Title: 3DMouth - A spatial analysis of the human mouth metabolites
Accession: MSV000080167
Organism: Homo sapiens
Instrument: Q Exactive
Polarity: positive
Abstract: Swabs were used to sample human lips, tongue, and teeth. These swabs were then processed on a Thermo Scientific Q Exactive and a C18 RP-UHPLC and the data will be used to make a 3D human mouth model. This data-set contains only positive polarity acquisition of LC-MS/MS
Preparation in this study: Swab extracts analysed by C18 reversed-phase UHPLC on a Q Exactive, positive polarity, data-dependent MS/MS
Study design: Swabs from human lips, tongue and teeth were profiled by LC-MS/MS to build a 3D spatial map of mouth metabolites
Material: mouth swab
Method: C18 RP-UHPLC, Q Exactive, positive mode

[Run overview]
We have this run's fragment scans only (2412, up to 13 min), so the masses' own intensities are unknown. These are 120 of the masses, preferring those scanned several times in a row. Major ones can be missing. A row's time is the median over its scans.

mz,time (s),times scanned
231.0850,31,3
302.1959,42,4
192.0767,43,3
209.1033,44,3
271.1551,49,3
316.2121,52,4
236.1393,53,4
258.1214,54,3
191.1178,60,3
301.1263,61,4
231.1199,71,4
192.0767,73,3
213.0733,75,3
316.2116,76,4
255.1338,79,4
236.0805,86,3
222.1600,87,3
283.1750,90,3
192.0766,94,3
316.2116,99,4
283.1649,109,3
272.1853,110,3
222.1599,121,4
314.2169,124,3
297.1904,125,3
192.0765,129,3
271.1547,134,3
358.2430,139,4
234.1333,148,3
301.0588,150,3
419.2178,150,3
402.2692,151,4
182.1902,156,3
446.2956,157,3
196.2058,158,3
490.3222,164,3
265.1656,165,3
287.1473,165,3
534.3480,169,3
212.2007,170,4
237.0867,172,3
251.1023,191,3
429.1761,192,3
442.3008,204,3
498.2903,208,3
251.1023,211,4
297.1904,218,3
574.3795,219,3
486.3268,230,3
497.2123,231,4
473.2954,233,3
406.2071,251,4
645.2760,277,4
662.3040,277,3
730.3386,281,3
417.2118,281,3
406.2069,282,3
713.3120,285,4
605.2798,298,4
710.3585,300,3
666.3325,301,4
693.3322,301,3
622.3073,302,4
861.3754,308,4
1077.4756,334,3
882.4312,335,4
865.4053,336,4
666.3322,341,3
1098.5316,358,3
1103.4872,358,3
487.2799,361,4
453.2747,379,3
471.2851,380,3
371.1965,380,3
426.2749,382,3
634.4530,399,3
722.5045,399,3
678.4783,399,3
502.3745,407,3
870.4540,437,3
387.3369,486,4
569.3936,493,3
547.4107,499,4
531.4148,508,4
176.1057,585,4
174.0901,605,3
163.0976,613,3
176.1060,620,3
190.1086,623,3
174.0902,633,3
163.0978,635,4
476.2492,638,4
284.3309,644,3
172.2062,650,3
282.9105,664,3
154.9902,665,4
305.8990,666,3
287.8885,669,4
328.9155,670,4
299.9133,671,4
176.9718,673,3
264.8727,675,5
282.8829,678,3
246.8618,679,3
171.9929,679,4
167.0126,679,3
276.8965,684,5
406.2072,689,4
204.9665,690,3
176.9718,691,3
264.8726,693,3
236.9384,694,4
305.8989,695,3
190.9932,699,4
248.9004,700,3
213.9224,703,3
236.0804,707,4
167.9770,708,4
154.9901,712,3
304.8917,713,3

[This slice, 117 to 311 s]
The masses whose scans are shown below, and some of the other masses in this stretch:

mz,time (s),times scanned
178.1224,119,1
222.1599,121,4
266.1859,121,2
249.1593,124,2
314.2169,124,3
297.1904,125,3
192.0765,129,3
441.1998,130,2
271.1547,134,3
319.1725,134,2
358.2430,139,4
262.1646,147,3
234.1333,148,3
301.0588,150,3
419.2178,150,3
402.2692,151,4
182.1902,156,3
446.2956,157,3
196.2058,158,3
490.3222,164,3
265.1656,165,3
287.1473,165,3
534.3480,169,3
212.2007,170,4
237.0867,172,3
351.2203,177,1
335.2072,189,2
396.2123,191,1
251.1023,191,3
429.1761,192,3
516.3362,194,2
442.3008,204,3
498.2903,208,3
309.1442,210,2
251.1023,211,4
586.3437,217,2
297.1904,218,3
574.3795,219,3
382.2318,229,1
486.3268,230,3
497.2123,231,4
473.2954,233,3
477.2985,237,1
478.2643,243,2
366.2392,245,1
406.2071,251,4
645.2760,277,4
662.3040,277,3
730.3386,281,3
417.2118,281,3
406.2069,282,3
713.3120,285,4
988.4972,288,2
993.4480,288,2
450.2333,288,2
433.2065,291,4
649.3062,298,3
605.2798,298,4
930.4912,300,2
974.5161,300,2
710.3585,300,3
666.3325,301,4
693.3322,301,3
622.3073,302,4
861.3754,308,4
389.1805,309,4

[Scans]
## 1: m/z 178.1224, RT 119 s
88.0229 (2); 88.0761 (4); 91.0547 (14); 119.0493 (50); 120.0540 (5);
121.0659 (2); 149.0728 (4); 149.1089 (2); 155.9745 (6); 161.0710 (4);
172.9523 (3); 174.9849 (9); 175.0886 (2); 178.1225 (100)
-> Ion formula C11H16NO+; adduct and structure open.
Peaks: 178.1225: C11H16NO+ (precursor); 119.0493: C8H7O+ (loss of C3H9N); 91.0547: C7H7+ (loss of C4H9NO); 88.0761: C4H10NO+ (loss of C7H6)

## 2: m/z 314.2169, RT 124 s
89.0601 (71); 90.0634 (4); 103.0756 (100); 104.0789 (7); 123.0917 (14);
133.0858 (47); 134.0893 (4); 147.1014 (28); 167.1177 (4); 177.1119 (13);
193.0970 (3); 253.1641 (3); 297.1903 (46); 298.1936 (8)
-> Ion C13H32NO7+, likely [M+NH4]+ of C13H28O7; structure open.
Peaks: 297.1903: C13H29O7+ (loss of NH3); 147.1014: C7H15O3+; 103.0756: C5H11O2+; 89.0601: C4H9O2+
Chance of each structure for C13H28O7 [M+NH4]+: hexaethylene glycol monomethyl ether, COCCOCCOCCOCCOCCOCCO (0.50); something else (0.50)

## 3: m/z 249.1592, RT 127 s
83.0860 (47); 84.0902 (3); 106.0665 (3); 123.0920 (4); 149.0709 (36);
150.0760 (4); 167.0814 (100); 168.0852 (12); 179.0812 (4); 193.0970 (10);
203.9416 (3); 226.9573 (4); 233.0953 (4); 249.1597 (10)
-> Ion C14H21N2O2+, likely [M+H]+ of C14H20N2O2; structure open. Class: Benzene and substituted derivatives.
Peaks: 249.1597: C14H21N2O2+ (precursor); 193.0970: C10H13N2O2+ (loss of C4H8); 167.0814: C8H11N2O2+ (loss of C6H10); 149.0709: C8H9N2O+; 123.0920: C7H11N2+; 83.0860: C6H11+

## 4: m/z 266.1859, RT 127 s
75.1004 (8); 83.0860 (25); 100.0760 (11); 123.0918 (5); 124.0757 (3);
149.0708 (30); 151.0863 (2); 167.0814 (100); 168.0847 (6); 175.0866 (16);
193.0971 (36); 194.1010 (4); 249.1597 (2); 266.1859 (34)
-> Comes out with scan 3, and together they fit one molecule, C14H20N2O2, as [M+H]+ there and [M+NH4]+ here. The ion is then C14H24N3O2+.
Peaks: 266.1859: C14H24N3O2+ (precursor); 193.0971: C10H13N2O2+ (loss of C4H11N); 167.0814: C8H11N2O2+ (loss of C6H13N); 149.0708: C8H9N2O+; 123.0918: C7H11N2+; 100.0760: C5H10NO+; 83.0860: C6H11+

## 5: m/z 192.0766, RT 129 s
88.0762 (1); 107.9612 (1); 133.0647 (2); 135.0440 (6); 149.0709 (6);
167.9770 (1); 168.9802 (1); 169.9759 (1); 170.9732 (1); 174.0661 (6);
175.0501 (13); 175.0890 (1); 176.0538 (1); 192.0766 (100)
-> Ion C9H10N3O2+, likely [M+H]+ of C9H9N3O2; structure open.
Peaks: 192.0766: C9H10N3O2+ (precursor); 175.0501: C9H7N2O2+ (loss of NH3); 174.0661: C9H8N3O+ (loss of H2O); 149.0709: C8H9N2O+ (loss of HNCO); 135.0440: C8H7O2+ (loss of CH3N3)

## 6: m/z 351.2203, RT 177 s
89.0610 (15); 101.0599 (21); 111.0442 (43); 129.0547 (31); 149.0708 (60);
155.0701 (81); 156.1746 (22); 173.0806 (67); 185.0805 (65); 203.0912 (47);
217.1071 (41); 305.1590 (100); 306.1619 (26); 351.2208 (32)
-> By mass alone: 156.1746 C10H22N+, 89.0610 C4H9O2+. Formula: undetermined. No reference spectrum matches.

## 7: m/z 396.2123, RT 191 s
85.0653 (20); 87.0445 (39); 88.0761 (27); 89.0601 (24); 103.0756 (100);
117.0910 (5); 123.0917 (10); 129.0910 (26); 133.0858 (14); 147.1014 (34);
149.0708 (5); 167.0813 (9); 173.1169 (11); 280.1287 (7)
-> By mass alone: 89.0601 C4H9O2+, 88.0761 C4H10NO+, 87.0445 C4H7O2+. Candidate ion formulas, none certain: C19H30N3O6+ 0.10. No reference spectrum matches.

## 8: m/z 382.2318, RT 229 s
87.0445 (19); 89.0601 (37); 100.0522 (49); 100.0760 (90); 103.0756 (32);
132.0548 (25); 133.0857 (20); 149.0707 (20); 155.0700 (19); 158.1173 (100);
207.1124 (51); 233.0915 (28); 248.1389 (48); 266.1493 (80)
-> By mass alone: 89.0601 C4H9O2+, 87.0445 C4H7O2+. Formula: undetermined. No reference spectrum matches.

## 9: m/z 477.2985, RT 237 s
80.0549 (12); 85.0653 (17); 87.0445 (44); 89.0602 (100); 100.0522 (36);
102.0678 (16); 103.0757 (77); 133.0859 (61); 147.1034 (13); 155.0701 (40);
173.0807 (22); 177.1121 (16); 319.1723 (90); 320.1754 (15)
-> By mass alone: 89.0602 C4H9O2+, 87.0445 C4H7O2+. Formula: undetermined. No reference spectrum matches.

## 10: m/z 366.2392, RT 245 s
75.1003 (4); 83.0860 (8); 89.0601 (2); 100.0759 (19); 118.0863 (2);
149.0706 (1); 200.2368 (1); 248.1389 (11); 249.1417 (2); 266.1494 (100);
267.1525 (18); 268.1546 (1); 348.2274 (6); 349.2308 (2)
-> Candidate ion formulas, none certain: C19H32N3O4+ 0.79; C17H37NO5P+ 0.20. Top candidate: [M+H]+ of C19H31N3O4. If C19H32N3O4+: fragments: 348.2274 C19H30N3O3+, 266.1494 C13H20N3O3+, 248.1389 C13H18N3O2+, 100.0759 C5H10NO+, 83.0860 C6H11+. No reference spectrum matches.

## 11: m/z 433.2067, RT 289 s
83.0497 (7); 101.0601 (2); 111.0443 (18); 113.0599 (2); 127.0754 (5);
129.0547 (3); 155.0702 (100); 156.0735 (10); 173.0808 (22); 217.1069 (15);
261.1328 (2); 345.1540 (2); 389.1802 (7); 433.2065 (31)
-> [M+H]+ of C20H32O10; best candidate, uncertain: 1,4,7,14,17,20-hexaoxacyclohexacosane-8,13,21,26-tetrone, O=C1CCCCC(=O)OCCOCCOC(=O)CCCCC(=O)OCCOCCO1.
Peaks: 433.2065: C20H33O10+ (precursor); 389.1802: C18H29O9+ (loss of C2H4O); 217.1069: C10H17O5+; 127.0754: C7H11O2+; 111.0443: C6H7O2+; 83.0497: C5H7O+
Chance of each structure for C20H32O10 [M+H]+: 1,4,7,14,17,20-hexaoxacyclohexacosane-8,13,21,26-tetrone, O=C1CCCCC(=O)OCCOCCOC(=O)CCCCC(=O)OCCOCCO1 (0.67); something else (0.33)

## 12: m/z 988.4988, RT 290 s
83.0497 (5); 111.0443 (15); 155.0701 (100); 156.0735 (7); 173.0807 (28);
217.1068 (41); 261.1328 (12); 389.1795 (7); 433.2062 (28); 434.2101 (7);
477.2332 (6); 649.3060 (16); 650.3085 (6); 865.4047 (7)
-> Ion C44H78NO23+, likely [M+NH4]+ of C44H74O23; structure open.
Peaks: 649.3060: C30H49O15+; 261.1328: C12H21O6+; 217.1068: C10H17O5+; 111.0443: C6H7O2+; 83.0497: C5H7O+

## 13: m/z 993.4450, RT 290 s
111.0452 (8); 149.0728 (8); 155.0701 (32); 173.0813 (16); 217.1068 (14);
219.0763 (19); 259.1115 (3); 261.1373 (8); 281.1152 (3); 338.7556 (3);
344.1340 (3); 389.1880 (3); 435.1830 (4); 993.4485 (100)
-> Elutes with scan 12, and the two masses fit one molecule, C44H74O23, as [M+NH4]+ there and [M+Na]+ here. So this ion is probably C44H74NaO23+.
Peaks: 993.4485: C44H74NaO23+ (precursor); 219.0763: C14H12NaO+; 111.0452: C6H7O2+

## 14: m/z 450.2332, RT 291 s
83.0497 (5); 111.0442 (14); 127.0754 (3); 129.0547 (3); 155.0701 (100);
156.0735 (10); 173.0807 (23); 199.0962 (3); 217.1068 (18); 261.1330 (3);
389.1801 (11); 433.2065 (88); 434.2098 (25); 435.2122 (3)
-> [M+NH4]+ of C20H32O10, probably 1,4,7,14,17,20-hexaoxacyclohexacosane-8,13,21,26-tetrone, O=C1CCCCC(=O)OCCOCCOC(=O)CCCCC(=O)OCCOCCO1.
Peaks: 433.2065: C20H33O10+ (loss of NH3); 389.1801: C18H29O9+ (loss of C2H7NO); 217.1068: C10H17O5+; 111.0442: C6H7O2+; 83.0497: C5H7O+
Chance of each structure for C20H32O10 [M+NH4]+: 1,4,7,14,17,20-hexaoxacyclohexacosane-8,13,21,26-tetrone, O=C1CCCCC(=O)OCCOCCOC(=O)CCCCC(=O)OCCOCCO1 (0.74); something else (0.26)

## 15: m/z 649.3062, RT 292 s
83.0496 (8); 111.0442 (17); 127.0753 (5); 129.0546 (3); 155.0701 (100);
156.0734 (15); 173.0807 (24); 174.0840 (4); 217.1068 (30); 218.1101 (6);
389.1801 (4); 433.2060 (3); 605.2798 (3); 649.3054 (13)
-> Best ion formula, uncertain: C30H49O15+.
Peaks: 649.3054: C30H49O15+ (precursor); 217.1068: C10H17O5+; 127.0753: C7H11O2+; 111.0442: C6H7O2+; 83.0496: C5H7O+
Chance of each structure for C30H48O15 [M+H]+: O=C1CCCCC(=O)OCCOCCOC(=O)CCCCC(=O)OCCOCCOC(=O)CCCCC(=O)OCCOCCO1 (in silico) (0.22); something else (0.78)

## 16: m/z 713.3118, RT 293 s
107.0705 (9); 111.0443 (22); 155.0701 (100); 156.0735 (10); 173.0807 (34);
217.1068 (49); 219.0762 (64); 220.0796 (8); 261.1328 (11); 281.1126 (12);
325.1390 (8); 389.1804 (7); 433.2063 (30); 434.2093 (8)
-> Formula: undetermined. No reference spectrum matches.

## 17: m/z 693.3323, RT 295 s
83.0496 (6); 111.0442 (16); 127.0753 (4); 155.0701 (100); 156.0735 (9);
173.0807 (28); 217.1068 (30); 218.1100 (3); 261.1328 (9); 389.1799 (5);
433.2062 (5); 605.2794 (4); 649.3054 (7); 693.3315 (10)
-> Ion C32H53O16+, likely [M+H]+ of C32H52O16; structure open.
Peaks: 693.3315: C32H53O16+ (precursor); 649.3054: C30H49O15+ (loss of C2H4O); 433.2062: C20H33O10+; 389.1799: C18H29O9+; 261.1328: C12H21O6+; 217.1068: C10H17O5+; 127.0753: C7H11O2+; 111.0442: C6H7O2+; 83.0496: C5H7O+

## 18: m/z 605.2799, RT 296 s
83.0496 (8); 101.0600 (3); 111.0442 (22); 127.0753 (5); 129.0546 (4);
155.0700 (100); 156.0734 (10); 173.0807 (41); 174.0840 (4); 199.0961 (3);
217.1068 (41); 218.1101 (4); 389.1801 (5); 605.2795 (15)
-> Ion C28H45O14+, likely [M+H]+ of C28H44O14; structure open.
Peaks: 605.2795: C28H45O14+ (precursor); 389.1801: C18H29O9+; 217.1068: C10H17O5+; 127.0753: C7H11O2+; 111.0442: C6H7O2+; 83.0496: C5H7O+

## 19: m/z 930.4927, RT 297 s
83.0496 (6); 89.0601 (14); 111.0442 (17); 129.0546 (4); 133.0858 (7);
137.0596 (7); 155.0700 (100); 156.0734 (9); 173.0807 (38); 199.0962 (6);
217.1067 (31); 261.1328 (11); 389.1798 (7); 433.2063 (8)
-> Best ion formula, uncertain: C42H76NO21+.
Peaks: 261.1328: C12H21O6+; 217.1067: C10H17O5+; 199.0962: C10H15O4+; 137.0596: C8H9O2+; 129.0546: C6H9O3+; 111.0442: C6H7O2+; 89.0601: C4H9O2+; 83.0496: C5H7O+

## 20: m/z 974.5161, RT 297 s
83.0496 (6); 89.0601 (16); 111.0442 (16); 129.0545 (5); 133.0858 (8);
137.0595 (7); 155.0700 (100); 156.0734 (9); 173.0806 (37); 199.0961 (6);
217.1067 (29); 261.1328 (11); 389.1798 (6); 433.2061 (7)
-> Best ion formula, uncertain: C44H80NO22+.
Peaks: 261.1328: C12H21O6+; 217.1067: C10H17O5+; 199.0961: C10H15O4+; 137.0595: C8H9O2+; 129.0545: C6H9O3+; 111.0442: C6H7O2+; 89.0601: C4H9O2+; 83.0496: C5H7O+

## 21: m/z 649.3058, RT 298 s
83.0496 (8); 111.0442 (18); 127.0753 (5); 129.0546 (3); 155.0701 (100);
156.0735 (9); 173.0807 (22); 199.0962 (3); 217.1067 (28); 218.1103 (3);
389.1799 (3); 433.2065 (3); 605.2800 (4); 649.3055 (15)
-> Best ion formula, uncertain: C30H49O15+.
Peaks: 649.3055: C30H49O15+ (precursor); 217.1067: C10H17O5+; 127.0753: C7H11O2+; 111.0442: C6H7O2+; 83.0496: C5H7O+
Chance of each structure for C30H48O15 [M+H]+: O=C1CCCCC(=O)OCCOCCOC(=O)CCCCC(=O)OCCOCCOC(=O)CCCCC(=O)OCCOCCO1 (in silico) (0.22); something else (0.78)

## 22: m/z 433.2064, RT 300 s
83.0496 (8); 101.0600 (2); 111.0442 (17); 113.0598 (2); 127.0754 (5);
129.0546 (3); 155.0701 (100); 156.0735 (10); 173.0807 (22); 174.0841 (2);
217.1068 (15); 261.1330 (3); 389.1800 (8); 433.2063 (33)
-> [M+H]+ of C20H32O10; best candidate, uncertain: 1,4,7,14,17,20-hexaoxacyclohexacosane-8,13,21,26-tetrone, O=C1CCCCC(=O)OCCOCCOC(=O)CCCCC(=O)OCCOCCO1.
Peaks: 433.2063: C20H33O10+ (precursor); 389.1800: C18H29O9+ (loss of C2H4O); 217.1068: C10H17O5+; 127.0754: C7H11O2+; 111.0442: C6H7O2+; 83.0496: C5H7O+
Chance of each structure for C20H32O10 [M+H]+: 1,4,7,14,17,20-hexaoxacyclohexacosane-8,13,21,26-tetrone, O=C1CCCCC(=O)OCCOCCOC(=O)CCCCC(=O)OCCOCCO1 (0.67); something else (0.33)

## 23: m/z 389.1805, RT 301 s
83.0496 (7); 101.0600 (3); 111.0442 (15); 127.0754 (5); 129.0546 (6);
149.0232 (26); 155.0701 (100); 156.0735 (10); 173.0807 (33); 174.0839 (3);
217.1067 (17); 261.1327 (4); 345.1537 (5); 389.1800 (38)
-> [M+H]+ of C18H28O9; best candidate, uncertain: 1,4,7,14,17-pentaoxacyclotricosane-8,13,18,23-tetrone, O=C1CCCCC(=O)OCCOC(=O)CCCCC(=O)OCCOCCO1.
Peaks: 389.1800: C18H29O9+ (precursor); 345.1537: C16H25O8+ (loss of C2H4O); 261.1327: C12H21O6+; 217.1067: C10H17O5+; 149.0232: C8H5O3+; 129.0546: C6H9O3+; 127.0754: C7H11O2+; 111.0442: C6H7O2+; 83.0496: C5H7O+
Chance of each structure for C18H28O9 [M+H]+: 1,4,7,14,17-pentaoxacyclotricosane-8,13,18,23-tetrone, O=C1CCCCC(=O)OCCOC(=O)CCCCC(=O)OCCOCCO1 (0.65); something else (0.35)

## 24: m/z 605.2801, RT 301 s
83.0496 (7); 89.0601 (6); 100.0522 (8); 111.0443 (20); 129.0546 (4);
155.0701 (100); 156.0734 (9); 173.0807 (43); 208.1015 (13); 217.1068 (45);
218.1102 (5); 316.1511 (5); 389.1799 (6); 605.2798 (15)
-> Ion C28H45O14+, likely [M+H]+ of C28H44O14; structure open.
Peaks: 605.2798: C28H45O14+ (precursor); 389.1799: C18H29O9+; 217.1068: C10H17O5+; 129.0546: C6H9O3+; 111.0443: C6H7O2+; 89.0601: C4H9O2+; 83.0496: C5H7O+

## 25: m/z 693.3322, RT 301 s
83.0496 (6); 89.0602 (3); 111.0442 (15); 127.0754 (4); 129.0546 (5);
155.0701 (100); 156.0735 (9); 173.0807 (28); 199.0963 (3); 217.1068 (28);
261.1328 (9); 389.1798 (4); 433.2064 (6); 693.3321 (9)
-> Ion C32H53O16+, likely [M+H]+ of C32H52O16; structure open.
Peaks: 693.3321: C32H53O16+ (precursor); 433.2064: C20H33O10+; 389.1798: C18H29O9+; 261.1328: C12H21O6+; 217.1068: C10H17O5+; 129.0546: C6H9O3+; 127.0754: C7H11O2+; 111.0442: C6H7O2+; 83.0496: C5H7O+

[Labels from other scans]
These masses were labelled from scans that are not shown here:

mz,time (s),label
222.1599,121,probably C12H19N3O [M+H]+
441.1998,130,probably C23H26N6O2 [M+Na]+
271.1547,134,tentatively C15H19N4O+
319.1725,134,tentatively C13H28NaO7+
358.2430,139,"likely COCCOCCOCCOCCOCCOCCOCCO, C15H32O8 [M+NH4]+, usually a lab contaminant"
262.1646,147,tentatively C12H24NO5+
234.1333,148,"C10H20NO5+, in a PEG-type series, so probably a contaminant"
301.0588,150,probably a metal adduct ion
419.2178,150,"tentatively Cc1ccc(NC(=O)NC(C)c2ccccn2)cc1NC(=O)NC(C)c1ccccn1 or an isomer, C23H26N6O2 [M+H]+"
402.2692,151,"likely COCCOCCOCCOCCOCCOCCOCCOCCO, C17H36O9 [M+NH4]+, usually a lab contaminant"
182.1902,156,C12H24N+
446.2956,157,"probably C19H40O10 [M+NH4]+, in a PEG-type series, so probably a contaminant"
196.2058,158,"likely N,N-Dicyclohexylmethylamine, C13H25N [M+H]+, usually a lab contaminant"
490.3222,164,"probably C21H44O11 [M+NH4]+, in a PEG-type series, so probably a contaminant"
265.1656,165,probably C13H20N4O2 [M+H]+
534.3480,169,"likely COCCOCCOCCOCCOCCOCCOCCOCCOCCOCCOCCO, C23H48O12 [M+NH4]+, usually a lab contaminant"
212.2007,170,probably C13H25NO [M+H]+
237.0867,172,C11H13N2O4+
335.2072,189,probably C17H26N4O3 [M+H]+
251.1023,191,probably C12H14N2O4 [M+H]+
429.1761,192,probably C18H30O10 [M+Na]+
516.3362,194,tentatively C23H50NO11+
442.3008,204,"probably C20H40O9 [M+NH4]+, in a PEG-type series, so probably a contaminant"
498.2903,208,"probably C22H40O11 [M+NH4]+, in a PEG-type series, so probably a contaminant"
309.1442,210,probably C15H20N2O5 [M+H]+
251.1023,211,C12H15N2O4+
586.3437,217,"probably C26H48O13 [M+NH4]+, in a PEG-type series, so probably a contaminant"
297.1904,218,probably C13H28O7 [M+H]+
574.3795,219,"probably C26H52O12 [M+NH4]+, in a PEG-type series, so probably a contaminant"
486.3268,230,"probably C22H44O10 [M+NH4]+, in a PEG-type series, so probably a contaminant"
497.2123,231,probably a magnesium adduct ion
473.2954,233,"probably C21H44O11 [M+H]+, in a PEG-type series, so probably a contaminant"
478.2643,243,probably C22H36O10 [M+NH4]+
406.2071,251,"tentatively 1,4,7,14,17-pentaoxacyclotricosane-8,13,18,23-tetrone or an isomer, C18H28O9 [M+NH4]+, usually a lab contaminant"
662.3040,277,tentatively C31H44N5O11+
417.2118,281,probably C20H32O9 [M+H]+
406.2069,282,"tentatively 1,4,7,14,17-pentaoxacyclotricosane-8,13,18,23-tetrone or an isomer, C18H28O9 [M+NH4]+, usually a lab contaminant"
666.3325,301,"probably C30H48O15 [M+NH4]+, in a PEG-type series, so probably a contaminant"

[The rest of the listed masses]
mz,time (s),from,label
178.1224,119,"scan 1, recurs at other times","C11H16NO+ (perhaps background, or a peak's tail)"
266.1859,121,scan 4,C14H24N3O2+
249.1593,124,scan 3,probably C14H20N2O2 [M+H]+
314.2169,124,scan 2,"probably C13H28O7 [M+NH4]+, in a PEG-type series, so probably a contaminant"
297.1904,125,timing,"probably [M+H]+ of the molecule that gives 314.2169 (C13H28O7), in a PEG-type series, so probably a contaminant"
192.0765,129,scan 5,probably C9H9N3O2 [M+H]+
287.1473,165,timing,probably [M+Na]+ of the molecule that gives 265.1656 (C13H20N4O2)
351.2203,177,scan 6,unknown
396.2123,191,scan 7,unknown
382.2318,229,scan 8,unknown
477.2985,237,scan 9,unknown
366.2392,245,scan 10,unknown
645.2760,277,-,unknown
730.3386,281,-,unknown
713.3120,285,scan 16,unknown
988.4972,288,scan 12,probably C44H74O23 [M+NH4]+
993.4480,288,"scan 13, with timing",probably [M+Na]+ of the molecule that gives 988.4972 (C44H74O23)
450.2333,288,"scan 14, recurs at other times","likely 1,4,7,14,17,20-hexaoxacyclohexacosane-8,13,21,26-tetrone, C20H32O10 [M+NH4]+, usually a lab contaminant (perhaps background, or a peak's tail)"
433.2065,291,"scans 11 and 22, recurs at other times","tentatively 1,4,7,14,17,20-hexaoxacyclohexacosane-8,13,21,26-tetrone, C20H32O10 [M+H]+, usually a lab contaminant (perhaps background, or a peak's tail)"
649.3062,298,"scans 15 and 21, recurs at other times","tentatively C30H49O15+ (perhaps background, or a peak's tail)"
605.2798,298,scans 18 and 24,probably C28H44O14 [M+H]+
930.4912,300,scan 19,"tentatively C42H76NO21+, in a PEG-type series, so probably a contaminant"
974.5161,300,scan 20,"tentatively C44H80NO22+, in a PEG-type series, so probably a contaminant"
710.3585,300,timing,probably [M+NH4]+ of the molecule that gives 693.3322 (C32H52O16)
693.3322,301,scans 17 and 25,probably C32H52O16 [M+H]+
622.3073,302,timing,probably [M+NH4]+ of the molecule that gives 605.2798 (C28H44O14)
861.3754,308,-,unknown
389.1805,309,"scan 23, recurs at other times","tentatively 1,4,7,14,17-pentaoxacyclotricosane-8,13,18,23-tetrone, C18H28O9 [M+H]+, usually a lab contaminant (perhaps background, or a peak's tail)"

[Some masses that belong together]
- At 124 s, 2 masses probably come from one molecule, C13H28O7, in a PEG-type series, so probably a contaminant: 314.2169 [M+NH4]+ and 297.1904 [M+H]+.
- At 165 s, 2 masses probably come from one molecule, C13H20N4O2: 265.1656 [M+H]+ and 287.1473 [M+Na]+.
- At 288 s, 2 masses probably come from one molecule, C44H74O23: 988.4972 [M+NH4]+ and 993.4480 [M+Na]+.
- At 298 s, 2 masses probably come from one molecule, C28H44O14: 605.2798 [M+H]+ and 622.3073 [M+NH4]+.
- At 301 s, 2 masses probably come from one molecule, C32H52O16: 693.3322 [M+H]+ and 710.3585 [M+NH4]+.